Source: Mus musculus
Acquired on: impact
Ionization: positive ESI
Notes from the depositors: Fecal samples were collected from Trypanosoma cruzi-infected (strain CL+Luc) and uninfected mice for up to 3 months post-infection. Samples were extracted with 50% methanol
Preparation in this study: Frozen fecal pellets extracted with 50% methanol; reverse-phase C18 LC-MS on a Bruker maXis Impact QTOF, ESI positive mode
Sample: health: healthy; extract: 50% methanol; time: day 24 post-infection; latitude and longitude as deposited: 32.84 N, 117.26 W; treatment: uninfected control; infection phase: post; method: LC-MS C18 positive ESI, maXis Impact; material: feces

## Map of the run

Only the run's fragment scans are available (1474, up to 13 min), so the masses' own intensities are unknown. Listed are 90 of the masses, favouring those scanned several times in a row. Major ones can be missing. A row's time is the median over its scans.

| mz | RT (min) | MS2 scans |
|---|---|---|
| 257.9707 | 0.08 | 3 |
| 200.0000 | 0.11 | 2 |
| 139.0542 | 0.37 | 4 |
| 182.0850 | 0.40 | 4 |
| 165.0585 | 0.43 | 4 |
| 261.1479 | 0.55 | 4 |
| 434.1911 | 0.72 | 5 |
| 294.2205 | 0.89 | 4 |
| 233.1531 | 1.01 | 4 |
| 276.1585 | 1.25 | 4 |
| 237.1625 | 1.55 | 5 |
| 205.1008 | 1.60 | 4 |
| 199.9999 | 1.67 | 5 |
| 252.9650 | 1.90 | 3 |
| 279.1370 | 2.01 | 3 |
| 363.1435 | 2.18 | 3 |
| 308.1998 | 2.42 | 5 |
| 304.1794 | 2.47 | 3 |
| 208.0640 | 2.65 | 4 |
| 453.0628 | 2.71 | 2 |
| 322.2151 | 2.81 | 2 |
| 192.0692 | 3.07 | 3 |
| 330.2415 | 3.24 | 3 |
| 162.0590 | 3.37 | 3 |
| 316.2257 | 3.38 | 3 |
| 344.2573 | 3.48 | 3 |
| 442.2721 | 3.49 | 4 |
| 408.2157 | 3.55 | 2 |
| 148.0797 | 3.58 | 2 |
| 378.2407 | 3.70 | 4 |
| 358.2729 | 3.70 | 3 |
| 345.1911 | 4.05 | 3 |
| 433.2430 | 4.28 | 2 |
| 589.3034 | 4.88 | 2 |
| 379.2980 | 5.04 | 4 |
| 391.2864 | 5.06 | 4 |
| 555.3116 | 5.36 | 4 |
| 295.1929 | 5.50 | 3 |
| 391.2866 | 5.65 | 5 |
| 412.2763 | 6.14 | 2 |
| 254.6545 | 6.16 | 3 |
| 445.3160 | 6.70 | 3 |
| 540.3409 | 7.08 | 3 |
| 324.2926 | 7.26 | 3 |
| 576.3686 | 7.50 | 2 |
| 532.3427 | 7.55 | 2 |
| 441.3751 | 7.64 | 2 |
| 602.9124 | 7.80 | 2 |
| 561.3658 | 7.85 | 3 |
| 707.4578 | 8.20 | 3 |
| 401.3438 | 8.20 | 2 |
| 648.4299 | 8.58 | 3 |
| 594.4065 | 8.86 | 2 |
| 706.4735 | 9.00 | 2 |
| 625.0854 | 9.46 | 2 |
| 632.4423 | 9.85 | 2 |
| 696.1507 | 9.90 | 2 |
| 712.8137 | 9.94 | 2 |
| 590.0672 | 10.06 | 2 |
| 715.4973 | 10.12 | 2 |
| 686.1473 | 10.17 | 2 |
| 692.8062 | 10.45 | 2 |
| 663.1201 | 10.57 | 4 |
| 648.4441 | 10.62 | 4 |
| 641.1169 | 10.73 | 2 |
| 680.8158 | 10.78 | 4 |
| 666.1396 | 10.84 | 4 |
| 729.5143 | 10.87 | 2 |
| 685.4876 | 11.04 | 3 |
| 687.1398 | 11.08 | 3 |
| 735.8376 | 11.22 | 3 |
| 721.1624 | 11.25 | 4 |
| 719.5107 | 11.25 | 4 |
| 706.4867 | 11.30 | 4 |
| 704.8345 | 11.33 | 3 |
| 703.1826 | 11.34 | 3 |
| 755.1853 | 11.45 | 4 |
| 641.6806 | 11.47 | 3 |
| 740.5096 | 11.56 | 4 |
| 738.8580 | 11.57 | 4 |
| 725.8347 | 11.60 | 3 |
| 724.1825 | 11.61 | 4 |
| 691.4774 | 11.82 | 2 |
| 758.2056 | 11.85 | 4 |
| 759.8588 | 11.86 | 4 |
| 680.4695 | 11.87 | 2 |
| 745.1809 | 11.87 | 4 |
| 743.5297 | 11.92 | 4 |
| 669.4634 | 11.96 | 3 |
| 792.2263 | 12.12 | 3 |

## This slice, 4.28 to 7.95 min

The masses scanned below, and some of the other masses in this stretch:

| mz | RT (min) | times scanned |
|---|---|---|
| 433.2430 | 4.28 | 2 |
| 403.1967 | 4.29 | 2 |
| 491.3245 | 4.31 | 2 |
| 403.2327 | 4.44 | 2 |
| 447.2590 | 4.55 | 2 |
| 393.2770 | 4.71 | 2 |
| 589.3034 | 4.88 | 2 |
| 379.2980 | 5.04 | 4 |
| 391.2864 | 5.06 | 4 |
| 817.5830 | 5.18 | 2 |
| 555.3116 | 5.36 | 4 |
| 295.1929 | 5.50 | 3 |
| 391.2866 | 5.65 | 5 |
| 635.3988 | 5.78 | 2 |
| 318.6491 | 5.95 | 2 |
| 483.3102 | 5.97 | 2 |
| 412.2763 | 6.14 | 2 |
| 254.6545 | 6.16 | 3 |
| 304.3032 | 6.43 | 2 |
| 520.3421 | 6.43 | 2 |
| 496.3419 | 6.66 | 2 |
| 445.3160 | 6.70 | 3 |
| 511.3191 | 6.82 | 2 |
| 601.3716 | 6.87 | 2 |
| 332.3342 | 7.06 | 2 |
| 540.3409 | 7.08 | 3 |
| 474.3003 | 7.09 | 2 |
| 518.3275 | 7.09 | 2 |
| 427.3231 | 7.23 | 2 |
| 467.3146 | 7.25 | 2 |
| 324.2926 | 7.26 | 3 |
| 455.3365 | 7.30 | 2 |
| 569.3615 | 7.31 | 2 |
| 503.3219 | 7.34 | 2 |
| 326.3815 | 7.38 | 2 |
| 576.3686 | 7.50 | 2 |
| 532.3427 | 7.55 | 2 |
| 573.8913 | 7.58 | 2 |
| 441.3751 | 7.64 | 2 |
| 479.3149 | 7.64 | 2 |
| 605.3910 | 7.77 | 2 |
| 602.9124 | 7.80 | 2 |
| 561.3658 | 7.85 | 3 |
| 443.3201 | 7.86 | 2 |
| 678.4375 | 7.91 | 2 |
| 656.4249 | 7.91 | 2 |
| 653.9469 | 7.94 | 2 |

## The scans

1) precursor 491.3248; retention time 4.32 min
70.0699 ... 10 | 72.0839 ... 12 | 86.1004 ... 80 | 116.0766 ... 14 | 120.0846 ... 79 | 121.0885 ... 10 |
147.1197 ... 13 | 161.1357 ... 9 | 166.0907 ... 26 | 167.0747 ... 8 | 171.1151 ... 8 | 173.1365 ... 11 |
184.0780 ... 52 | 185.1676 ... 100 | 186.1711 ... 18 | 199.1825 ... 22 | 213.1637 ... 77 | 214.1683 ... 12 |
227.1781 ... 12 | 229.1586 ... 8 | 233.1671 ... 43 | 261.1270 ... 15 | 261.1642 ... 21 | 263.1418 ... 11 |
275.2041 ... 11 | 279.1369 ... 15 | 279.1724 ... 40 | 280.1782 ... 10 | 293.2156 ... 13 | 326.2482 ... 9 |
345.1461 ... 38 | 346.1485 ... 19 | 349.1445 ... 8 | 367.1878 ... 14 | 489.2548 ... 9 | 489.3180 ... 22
C26H43N4O5+; most likely C26H42N4O5 as [M+H]+. No structure assigned. Estimated probability 0.90.

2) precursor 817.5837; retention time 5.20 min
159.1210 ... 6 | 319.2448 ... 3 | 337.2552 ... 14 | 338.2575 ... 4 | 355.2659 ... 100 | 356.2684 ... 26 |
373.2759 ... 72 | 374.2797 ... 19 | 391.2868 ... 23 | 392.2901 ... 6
Ion formula probably C48H81O10+. Estimated probability 0.72.

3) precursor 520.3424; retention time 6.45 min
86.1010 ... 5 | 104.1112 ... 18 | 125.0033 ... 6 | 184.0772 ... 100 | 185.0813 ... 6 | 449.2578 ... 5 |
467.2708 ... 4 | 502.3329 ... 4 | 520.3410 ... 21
Fragments: 502.3329 C26H49NO6P+, 184.0772 C12H10NO+. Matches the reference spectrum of LPC 18:2: C26H50NO7P, ion [M+H]+.

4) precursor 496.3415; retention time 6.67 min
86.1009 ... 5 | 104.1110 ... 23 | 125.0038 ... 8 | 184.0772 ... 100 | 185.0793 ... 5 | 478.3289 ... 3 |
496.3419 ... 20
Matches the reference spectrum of LPC 16:0: C24H51NO7P, ion [M]+. The spectrum gives chain length, not branching or attachment site.

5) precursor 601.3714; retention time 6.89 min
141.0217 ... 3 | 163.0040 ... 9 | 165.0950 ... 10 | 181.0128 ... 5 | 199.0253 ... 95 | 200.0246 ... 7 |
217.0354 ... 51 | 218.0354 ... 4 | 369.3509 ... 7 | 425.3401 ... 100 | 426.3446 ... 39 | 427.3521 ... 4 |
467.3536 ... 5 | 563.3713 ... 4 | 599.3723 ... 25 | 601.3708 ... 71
Ion formula C33H54NaO8+; adduct and structure open. Estimated probability 0.96. Likely class: Steroids and steroid derivatives. Another ion of the same compound would help confirm this.

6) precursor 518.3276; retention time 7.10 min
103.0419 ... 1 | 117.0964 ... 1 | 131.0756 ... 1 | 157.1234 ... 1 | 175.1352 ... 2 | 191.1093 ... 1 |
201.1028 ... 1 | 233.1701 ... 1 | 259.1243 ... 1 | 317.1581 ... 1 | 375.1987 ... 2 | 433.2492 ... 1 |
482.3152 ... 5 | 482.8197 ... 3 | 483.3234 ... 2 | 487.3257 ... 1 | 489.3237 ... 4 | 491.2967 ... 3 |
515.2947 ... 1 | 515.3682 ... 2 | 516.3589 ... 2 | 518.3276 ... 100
Ion formula probably C26H49NO7P+. This scan alone may not settle the call.

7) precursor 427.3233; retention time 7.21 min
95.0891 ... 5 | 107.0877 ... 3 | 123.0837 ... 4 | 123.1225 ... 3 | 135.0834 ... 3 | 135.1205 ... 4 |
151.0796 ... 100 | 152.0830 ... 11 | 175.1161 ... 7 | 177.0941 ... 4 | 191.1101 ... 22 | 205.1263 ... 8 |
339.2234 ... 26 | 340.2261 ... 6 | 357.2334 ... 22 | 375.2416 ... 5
Ion formula probably C28H43O3+. Some main peaks are unassigned, so the spectrum may be mixed.

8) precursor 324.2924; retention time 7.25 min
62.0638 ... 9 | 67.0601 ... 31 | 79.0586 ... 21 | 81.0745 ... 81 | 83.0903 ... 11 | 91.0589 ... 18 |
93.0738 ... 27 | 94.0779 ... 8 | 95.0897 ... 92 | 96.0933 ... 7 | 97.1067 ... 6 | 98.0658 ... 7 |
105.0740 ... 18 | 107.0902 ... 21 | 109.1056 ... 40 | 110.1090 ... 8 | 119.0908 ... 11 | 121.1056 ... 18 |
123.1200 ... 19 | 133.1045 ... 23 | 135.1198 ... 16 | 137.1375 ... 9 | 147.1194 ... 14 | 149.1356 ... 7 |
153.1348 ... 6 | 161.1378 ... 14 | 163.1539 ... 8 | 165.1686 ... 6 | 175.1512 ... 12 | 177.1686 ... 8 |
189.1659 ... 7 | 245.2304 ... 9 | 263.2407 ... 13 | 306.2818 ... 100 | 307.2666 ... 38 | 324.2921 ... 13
Ion formula probably C20H38NO2+. This scan alone may not settle the call. Some main peaks are unassigned, so the spectrum may be mixed.

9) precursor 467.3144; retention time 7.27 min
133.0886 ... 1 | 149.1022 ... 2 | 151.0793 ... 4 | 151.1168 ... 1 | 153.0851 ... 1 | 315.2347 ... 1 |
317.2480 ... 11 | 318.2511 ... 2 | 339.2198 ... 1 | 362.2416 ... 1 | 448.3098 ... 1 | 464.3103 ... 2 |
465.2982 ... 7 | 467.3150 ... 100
Ion formula probably C28H44NaO4+. This scan alone may not settle the call.

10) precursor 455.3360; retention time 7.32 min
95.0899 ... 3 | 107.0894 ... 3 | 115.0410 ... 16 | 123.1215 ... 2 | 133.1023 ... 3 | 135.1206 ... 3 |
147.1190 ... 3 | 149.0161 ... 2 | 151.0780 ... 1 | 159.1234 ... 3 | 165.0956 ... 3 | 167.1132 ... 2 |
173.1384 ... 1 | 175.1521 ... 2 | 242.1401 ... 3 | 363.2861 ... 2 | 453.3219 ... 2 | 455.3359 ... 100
Ion formula probably C24H48NaO6+. This scan alone may not settle the call.

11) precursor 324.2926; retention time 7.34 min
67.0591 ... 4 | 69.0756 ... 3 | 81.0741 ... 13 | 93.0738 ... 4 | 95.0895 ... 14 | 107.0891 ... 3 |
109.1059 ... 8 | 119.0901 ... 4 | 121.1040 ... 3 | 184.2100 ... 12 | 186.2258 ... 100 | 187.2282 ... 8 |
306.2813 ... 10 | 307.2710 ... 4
Ion formula C20H38NO2+; adduct and structure open. Some main peaks are unassigned, so the spectrum may be mixed.

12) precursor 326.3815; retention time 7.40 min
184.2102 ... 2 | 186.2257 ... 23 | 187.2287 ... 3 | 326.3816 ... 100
Ion formula probably C22H48N+. This scan alone may not settle the call.

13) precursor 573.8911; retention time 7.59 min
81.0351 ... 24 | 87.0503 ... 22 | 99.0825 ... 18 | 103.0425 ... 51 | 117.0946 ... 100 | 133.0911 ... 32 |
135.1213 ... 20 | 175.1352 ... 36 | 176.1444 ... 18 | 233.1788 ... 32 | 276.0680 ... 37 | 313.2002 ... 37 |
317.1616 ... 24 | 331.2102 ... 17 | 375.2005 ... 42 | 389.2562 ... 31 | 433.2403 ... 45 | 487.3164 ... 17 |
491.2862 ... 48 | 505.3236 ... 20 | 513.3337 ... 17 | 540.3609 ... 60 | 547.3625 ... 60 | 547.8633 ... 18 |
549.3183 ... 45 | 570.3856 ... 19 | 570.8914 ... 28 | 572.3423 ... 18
Unassigned.

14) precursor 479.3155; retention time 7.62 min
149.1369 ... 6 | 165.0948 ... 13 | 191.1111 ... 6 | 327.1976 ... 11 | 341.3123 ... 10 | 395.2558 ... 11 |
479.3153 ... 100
Ion formula probably C29H44NaO4+. This scan alone may not settle the call.

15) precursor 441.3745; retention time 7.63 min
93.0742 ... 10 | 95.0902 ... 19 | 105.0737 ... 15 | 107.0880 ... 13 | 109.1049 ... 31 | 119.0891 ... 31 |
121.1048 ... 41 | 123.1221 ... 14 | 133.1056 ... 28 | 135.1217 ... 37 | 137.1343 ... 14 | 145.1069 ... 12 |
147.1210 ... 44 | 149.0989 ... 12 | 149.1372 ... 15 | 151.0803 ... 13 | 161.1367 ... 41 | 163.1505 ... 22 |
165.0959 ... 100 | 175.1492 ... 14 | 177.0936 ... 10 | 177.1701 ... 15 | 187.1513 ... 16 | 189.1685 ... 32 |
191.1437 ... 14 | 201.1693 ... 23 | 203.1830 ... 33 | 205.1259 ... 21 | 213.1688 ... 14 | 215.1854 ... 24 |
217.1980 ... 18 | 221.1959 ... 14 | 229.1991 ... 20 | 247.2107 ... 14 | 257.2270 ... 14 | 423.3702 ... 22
Ion formula C30H49O2+; adduct and structure open. Some main peaks are unassigned, so the spectrum may be mixed.

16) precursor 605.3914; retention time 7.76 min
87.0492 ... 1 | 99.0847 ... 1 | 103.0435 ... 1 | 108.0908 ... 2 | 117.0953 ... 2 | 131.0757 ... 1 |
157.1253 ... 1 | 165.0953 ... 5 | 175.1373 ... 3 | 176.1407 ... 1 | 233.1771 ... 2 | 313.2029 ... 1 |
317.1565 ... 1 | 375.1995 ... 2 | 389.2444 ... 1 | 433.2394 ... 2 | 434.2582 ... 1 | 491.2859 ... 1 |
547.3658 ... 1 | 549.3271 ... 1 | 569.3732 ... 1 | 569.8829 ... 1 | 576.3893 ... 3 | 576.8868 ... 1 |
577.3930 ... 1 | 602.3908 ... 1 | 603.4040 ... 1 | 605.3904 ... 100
Precursor loses 2 H2O to 569.3732, C4H8 to 549.3271.

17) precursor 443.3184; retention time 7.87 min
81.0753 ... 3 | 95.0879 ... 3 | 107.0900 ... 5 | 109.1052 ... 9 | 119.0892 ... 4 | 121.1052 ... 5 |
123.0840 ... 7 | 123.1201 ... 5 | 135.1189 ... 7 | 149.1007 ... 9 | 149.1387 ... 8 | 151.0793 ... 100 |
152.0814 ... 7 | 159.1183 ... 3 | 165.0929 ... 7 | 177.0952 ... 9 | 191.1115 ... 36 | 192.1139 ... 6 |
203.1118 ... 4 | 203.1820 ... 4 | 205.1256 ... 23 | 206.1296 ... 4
Ion formula probably C28H43O4+. This scan alone may not settle the call. Some main peaks are unassigned, so the spectrum may be mixed.

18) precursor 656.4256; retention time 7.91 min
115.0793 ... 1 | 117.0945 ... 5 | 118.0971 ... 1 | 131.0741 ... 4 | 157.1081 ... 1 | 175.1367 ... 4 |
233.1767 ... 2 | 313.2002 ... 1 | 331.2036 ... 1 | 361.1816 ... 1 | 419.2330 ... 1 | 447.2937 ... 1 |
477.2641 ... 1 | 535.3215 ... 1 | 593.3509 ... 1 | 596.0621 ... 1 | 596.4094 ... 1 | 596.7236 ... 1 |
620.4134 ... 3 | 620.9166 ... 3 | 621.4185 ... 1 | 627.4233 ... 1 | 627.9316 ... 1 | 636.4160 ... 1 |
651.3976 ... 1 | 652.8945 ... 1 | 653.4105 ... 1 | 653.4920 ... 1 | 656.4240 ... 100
Precursor loses HF to 636.4160, C2H4O2 to 596.4094.

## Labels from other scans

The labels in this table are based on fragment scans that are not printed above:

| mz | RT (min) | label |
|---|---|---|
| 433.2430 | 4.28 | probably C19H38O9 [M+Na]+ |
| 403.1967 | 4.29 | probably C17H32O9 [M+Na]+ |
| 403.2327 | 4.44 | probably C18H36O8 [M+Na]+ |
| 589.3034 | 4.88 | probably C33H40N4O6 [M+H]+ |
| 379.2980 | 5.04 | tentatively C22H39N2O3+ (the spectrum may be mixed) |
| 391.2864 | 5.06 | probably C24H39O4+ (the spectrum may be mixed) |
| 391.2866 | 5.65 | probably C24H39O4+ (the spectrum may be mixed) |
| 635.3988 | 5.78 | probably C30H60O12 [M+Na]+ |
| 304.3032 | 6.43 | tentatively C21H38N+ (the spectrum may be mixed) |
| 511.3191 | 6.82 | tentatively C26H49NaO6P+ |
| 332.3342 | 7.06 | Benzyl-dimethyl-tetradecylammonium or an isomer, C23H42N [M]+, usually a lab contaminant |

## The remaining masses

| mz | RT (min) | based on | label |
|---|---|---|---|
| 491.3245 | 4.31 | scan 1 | probably C26H42N4O5 [M+H]+ |
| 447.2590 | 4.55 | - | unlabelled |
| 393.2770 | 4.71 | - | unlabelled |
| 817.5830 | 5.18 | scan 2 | tentatively C48H81O10+ |
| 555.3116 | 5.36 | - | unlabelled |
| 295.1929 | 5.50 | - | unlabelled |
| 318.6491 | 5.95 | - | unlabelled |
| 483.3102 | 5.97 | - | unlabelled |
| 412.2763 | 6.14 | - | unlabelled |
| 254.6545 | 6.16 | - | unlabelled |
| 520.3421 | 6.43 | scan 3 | putatively LPC 18:2, C26H50NO7P [M+H]+ |
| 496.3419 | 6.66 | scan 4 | putatively LPC 16:0, C24H51NO7P [M]+ |
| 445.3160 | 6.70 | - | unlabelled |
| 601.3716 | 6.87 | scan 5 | probably C33H54NaO8+ |
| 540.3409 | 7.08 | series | probably an ethoxylated polymer, one of a series 44.026 Da apart in neutral mass |
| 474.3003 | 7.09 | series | probably an ethoxylated polymer, one of a series 44.026 Da apart in neutral mass |
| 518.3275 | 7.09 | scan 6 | tentatively C26H49NO7P+, in a PEG-type series, so probably a contaminant |
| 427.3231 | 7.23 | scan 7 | tentatively C28H43O3+ (the spectrum may be mixed) |
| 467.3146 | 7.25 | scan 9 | tentatively C28H44NaO4+ |
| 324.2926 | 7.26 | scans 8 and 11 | tentatively C20H38NO2+ (the spectrum may be mixed) |
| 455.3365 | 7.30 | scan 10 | tentatively C24H48NaO6+ |
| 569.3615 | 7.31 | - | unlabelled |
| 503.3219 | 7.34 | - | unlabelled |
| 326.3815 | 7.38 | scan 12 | tentatively C22H48N+ |
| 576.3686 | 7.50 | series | probably an ethoxylated polymer, one of a series 44.026 Da apart in neutral mass |
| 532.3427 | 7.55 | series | probably an ethoxylated polymer, one of a series 44.026 Da apart in neutral mass |
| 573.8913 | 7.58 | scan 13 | unlabelled |
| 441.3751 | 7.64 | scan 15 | probably C30H49O2+ (the spectrum may be mixed) |
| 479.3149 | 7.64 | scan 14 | tentatively C29H44NaO4+ |
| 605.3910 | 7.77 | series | probably an ethoxylated polymer, one of a series 44.026 Da apart in neutral mass |
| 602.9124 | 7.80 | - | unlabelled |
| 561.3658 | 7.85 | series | probably an ethoxylated polymer, one of a series 44.026 Da apart in neutral mass |
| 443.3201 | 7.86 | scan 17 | tentatively C28H43O4+ (the spectrum may be mixed) |
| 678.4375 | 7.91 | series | probably an ethoxylated polymer, one of a series 44.026 Da apart in neutral mass |
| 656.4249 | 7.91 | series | probably an ethoxylated polymer, one of a series 44.026 Da apart in neutral mass |
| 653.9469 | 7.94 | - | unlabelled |